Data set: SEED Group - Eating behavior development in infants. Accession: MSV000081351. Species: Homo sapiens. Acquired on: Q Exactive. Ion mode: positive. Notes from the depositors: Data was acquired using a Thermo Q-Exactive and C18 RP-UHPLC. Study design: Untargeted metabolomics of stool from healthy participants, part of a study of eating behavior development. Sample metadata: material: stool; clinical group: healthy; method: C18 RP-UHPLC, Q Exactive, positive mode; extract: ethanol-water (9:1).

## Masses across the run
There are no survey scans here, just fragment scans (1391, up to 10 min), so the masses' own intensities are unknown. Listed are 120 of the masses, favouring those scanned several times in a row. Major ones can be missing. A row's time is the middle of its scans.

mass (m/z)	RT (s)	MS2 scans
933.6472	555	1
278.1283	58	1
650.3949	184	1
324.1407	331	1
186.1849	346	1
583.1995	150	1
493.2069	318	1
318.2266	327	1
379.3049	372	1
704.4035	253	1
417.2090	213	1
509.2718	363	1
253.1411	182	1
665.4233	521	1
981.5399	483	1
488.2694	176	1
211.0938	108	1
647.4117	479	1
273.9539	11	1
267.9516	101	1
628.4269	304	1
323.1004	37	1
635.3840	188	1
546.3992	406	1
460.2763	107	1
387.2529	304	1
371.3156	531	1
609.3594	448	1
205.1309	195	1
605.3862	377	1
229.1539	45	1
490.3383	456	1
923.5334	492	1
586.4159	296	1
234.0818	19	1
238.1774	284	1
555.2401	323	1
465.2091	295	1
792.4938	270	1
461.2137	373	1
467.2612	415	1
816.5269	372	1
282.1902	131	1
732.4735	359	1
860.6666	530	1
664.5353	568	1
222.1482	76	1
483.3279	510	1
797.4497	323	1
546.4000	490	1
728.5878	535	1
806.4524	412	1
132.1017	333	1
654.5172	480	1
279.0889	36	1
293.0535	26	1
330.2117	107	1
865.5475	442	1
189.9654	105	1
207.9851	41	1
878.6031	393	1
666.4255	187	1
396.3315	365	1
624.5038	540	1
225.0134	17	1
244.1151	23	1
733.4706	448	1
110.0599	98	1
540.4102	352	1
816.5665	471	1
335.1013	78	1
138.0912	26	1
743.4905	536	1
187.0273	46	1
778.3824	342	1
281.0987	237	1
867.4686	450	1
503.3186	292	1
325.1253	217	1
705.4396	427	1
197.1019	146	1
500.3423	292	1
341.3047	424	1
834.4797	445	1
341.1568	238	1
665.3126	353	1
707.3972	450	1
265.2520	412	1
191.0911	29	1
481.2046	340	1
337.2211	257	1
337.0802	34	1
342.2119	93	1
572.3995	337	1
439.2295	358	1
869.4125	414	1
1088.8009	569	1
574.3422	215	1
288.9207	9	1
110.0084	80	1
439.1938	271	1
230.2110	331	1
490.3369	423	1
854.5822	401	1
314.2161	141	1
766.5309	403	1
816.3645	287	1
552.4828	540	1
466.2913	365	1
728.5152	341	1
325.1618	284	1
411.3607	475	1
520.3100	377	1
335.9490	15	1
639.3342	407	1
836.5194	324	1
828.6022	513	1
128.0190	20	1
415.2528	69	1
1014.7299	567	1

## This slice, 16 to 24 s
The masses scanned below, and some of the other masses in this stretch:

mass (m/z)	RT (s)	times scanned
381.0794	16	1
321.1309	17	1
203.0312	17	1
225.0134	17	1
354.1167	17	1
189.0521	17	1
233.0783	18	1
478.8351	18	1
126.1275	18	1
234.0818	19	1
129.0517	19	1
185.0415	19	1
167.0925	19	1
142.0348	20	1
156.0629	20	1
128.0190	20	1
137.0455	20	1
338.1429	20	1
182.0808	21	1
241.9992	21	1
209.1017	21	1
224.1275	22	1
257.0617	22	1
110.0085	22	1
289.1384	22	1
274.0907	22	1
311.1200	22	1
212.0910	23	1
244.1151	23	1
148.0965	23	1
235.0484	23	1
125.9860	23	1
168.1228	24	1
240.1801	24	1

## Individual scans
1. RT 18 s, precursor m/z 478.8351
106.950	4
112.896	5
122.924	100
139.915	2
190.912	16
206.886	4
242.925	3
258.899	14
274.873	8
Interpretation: Likely inorganic or metal-containing ion.

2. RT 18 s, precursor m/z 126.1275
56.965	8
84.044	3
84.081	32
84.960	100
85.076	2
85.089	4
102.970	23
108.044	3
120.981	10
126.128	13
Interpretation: Composition C8H16N+; not identified further. A better scan would help confirm this. Some main peaks are unassigned, so the spectrum may be mixed.

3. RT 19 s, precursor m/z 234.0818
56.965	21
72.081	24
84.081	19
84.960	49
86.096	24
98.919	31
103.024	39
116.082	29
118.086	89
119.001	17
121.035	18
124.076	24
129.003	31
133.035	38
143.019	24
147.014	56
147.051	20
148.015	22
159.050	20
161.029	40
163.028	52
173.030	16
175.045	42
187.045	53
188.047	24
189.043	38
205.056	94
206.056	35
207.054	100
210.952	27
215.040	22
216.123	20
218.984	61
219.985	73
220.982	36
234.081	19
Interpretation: Neutral losses: C2H5NO2 to 159.050, C3H9NO2 to 143.019. Formula: undetermined. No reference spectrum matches.

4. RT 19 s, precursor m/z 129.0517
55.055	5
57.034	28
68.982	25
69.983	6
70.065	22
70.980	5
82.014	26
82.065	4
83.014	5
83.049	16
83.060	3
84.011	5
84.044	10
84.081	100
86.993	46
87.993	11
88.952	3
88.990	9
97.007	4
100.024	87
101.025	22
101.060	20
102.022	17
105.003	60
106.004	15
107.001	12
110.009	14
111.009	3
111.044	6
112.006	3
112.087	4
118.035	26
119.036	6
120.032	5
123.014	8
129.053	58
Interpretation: Fragments with one fitting formula: 84.044 C4H6NO+, 57.034 C3H5O+. Formula: undetermined. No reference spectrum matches.

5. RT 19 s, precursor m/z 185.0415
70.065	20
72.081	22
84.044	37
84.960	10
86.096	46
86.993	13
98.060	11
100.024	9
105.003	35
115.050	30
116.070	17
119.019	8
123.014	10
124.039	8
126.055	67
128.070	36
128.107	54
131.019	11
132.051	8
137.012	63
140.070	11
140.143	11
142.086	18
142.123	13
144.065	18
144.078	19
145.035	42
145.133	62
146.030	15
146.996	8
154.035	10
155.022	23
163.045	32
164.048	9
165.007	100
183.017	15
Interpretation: Formula: undetermined. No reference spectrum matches.

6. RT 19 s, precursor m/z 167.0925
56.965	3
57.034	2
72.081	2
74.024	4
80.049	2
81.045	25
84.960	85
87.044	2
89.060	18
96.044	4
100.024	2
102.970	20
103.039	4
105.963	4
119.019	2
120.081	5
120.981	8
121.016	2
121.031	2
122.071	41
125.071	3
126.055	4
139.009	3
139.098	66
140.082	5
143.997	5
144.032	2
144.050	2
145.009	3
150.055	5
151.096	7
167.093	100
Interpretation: Best ion formula, uncertain: C7H11N4O+.
Peak formulas, by exact mass: m/z 81.045 C4H5N2+ (loss of C3H6N2O); m/z 96.044 C5H6NO+ (loss of C2H5N3); m/z 122.071 C6H8N3+ (loss of CH3NO); m/z 139.098 C6H11N4+ (loss of CO); m/z 140.082 C6H10N3O+ (loss of HCN); m/z 167.093 C7H11N4O+ precursor

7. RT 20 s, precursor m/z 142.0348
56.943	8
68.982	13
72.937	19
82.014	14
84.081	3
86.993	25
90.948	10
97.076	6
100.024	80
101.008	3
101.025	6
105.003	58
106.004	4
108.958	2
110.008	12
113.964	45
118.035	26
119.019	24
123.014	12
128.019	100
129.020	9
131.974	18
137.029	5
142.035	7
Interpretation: Neutral losses: CH4O to 110.008, C2H2O to 100.024, C2H4O2 to 82.014. Formula: undetermined. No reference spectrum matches.

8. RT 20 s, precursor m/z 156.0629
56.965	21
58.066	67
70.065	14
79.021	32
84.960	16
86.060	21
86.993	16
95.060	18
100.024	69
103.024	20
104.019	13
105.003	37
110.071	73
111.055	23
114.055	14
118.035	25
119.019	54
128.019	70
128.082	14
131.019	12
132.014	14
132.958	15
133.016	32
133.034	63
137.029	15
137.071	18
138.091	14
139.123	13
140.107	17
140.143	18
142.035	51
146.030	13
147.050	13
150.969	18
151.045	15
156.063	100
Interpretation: Best ion formula, uncertain: C5H11NNaO3+. This ion alone may not settle the call. Some main peaks are unassigned, so the spectrum may be mixed.

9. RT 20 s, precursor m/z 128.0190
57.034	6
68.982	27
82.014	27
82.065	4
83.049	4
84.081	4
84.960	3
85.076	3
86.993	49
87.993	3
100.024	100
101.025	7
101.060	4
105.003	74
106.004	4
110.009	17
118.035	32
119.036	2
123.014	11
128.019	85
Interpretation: Probably not a sample metabolite as such: magnesium adduct ion, MgC3H6NO3+.

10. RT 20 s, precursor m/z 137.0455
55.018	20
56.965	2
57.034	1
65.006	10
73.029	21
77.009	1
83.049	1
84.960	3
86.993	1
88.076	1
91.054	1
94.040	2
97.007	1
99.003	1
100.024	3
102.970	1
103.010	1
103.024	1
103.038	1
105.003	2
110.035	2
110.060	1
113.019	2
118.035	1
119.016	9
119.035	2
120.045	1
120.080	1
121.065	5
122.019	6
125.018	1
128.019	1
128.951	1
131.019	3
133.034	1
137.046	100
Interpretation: C5H5N4O+; most likely C5H4N4O as [M+H]+. No structure assigned.

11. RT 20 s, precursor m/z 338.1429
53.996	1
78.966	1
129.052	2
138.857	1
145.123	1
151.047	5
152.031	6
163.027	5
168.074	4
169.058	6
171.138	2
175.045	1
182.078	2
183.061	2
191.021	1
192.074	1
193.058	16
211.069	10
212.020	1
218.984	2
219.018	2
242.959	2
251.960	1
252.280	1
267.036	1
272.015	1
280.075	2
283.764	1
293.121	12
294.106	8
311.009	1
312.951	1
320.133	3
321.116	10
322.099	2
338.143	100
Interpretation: Best ion formula, uncertain: C12H21N5NaO5+.
Peak formulas, by exact mass: m/z 129.052 C4H10NaO3+; m/z 145.123 C8H17O2+; m/z 151.047 C5H8N2NaO2+; m/z 152.031 C5H7NNaO3+; m/z 168.074 C5H11N3NaO2+; m/z 169.058 C5H10N2NaO3+; m/z 175.045 C4H7N4O4+; m/z 182.078 C7H13NNaO3+; m/z 192.074 C7H11N3NaO2+; m/z 211.069 C7H12N2NaO4+; m/z 293.121 C11H18N4NaO4+ (loss of CH3NO); m/z 294.106 C11H17N3NaO5+ (loss of CH4N2); m/z 320.133 C12H19N5NaO4+ (loss of H2O); m/z 321.116 C12H18N4NaO5+ (loss of NH3); m/z 338.143 C12H21N5NaO5+ precursor

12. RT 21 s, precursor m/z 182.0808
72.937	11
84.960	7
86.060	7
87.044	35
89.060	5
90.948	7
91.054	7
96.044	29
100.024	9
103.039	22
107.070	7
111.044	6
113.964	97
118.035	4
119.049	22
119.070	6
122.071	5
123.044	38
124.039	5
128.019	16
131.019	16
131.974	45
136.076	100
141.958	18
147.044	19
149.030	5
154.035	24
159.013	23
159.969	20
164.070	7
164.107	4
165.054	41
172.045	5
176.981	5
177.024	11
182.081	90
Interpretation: [M+H]+ of C9H11NO3; best candidate, uncertain: Tyrosine, NC(Cc1ccc(O)cc1)C(=O)O.
Peak formulas, by exact mass: m/z 86.060 C4H8NO+ (loss of C5H4O2); m/z 87.044 C4H7O2+ (loss of C5H5NO); m/z 89.060 C4H9O2+ (loss of C5H3NO); m/z 91.054 C7H7+ (loss of C2H5NO3); m/z 96.044 C5H6NO+ (loss of C4H6O2); m/z 103.039 C4H7O3+ (loss of C5H5N); m/z 111.044 C6H7O2+ (loss of C3H5NO); m/z 119.049 C8H7O+ (loss of CH5NO2); m/z 123.044 C7H7O2+ (loss of C2H5NO); m/z 124.039 C6H6NO2+ (loss of C3H6O); m/z 136.076 C8H10NO+ (loss of CH2O2); m/z 147.044 C9H7O2+ (loss of H2O + NH3); m/z 164.070 C9H10NO2+ (loss of H2O); m/z 165.054 C9H9O3+ (loss of NH3); m/z 182.081 C9H12NO3+ precursor
Chance of each structure for C9H11NO3 [M+H]+: Tyrosine, NC(Cc1ccc(O)cc1)C(=O)O 0.65; not listed 0.35

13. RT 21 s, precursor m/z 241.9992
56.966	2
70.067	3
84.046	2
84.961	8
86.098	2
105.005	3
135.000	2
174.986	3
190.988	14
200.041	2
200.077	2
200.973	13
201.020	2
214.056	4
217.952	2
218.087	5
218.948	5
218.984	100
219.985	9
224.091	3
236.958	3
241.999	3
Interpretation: Likely inorganic or metal-containing ion. A better scan would help confirm this.

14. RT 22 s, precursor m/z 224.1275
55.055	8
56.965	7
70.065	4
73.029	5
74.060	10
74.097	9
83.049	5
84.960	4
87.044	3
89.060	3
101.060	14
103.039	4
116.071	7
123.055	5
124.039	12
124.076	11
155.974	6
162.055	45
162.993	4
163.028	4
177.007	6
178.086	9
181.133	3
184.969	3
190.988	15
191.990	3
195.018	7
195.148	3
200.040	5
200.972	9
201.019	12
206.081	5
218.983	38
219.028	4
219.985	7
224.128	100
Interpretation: Best ion formula, uncertain: C12H18NO3+.
Peak formulas, by exact mass: m/z 55.055 C4H7+; m/z 70.065 C4H8N+; m/z 73.029 C3H5O2+; m/z 74.060 C3H8NO+; m/z 74.097 C4H12N+; m/z 83.049 C5H7O+; m/z 87.044 C4H7O2+; m/z 101.060 C5H9O2+; m/z 103.039 C4H7O3+; m/z 116.071 C5H10NO2+; m/z 124.039 C6H6NO2+; m/z 124.076 C7H10NO+; m/z 162.055 C9H8NO2+; m/z 178.086 C10H12NO2+ (loss of C2H6O); m/z 224.128 C12H18NO3+ precursor

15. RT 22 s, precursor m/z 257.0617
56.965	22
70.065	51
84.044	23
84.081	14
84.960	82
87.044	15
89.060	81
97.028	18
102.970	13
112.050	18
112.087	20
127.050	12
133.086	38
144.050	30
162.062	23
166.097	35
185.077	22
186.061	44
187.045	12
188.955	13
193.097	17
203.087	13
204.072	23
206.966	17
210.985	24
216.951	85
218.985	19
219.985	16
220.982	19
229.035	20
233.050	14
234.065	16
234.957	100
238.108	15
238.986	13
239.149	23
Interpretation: Fragments with one fitting formula: 89.060 C4H9O2+, 87.044 C4H7O2+. Often a marker: 89.060 (polyethylene glycol unit); isomers are possible. Formula: undetermined. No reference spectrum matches.

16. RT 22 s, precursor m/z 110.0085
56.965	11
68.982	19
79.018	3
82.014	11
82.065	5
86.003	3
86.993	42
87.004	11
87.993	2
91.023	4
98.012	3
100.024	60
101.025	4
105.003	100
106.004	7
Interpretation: Probably not a sample metabolite as such: magnesium adduct ion, MgC3H4NO2+.

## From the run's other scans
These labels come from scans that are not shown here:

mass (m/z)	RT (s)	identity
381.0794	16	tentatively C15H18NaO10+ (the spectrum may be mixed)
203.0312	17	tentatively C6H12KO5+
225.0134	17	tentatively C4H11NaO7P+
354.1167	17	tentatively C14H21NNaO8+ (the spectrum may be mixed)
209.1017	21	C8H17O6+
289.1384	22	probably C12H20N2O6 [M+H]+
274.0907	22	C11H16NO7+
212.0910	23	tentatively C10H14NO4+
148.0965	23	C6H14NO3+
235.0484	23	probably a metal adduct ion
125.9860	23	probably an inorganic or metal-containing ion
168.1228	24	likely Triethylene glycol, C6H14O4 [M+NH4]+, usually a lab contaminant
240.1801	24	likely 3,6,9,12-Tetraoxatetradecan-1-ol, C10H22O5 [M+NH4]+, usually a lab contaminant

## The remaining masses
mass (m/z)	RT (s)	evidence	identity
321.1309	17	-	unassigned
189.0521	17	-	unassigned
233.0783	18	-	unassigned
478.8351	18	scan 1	probably an inorganic or metal-containing ion
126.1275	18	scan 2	probably C8H16N+ (the spectrum may be mixed)
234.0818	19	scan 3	unassigned
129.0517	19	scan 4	unassigned
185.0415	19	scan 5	unassigned
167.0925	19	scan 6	tentatively C7H11N4O+
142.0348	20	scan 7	unassigned
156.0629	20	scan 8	tentatively C5H11NNaO3+ (the spectrum may be mixed)
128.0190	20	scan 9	probably a magnesium adduct ion
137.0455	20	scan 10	probably C5H4N4O [M+H]+
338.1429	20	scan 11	tentatively C12H21N5NaO5+
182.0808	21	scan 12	tentatively Tyrosine, C9H11NO3 [M+H]+
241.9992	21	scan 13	probably an inorganic or metal-containing ion
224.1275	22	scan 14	tentatively C12H18NO3+
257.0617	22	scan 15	unassigned
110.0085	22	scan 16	probably a magnesium adduct ion
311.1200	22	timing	probably [M+Na]+ of the molecule that gives 289.1384 (C12H20N2O6)
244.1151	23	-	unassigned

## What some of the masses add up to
- At 22 s, 2 masses probably come from one molecule, C12H20N2O6: 289.1384 [M+H]+ and 311.1200 [M+Na]+.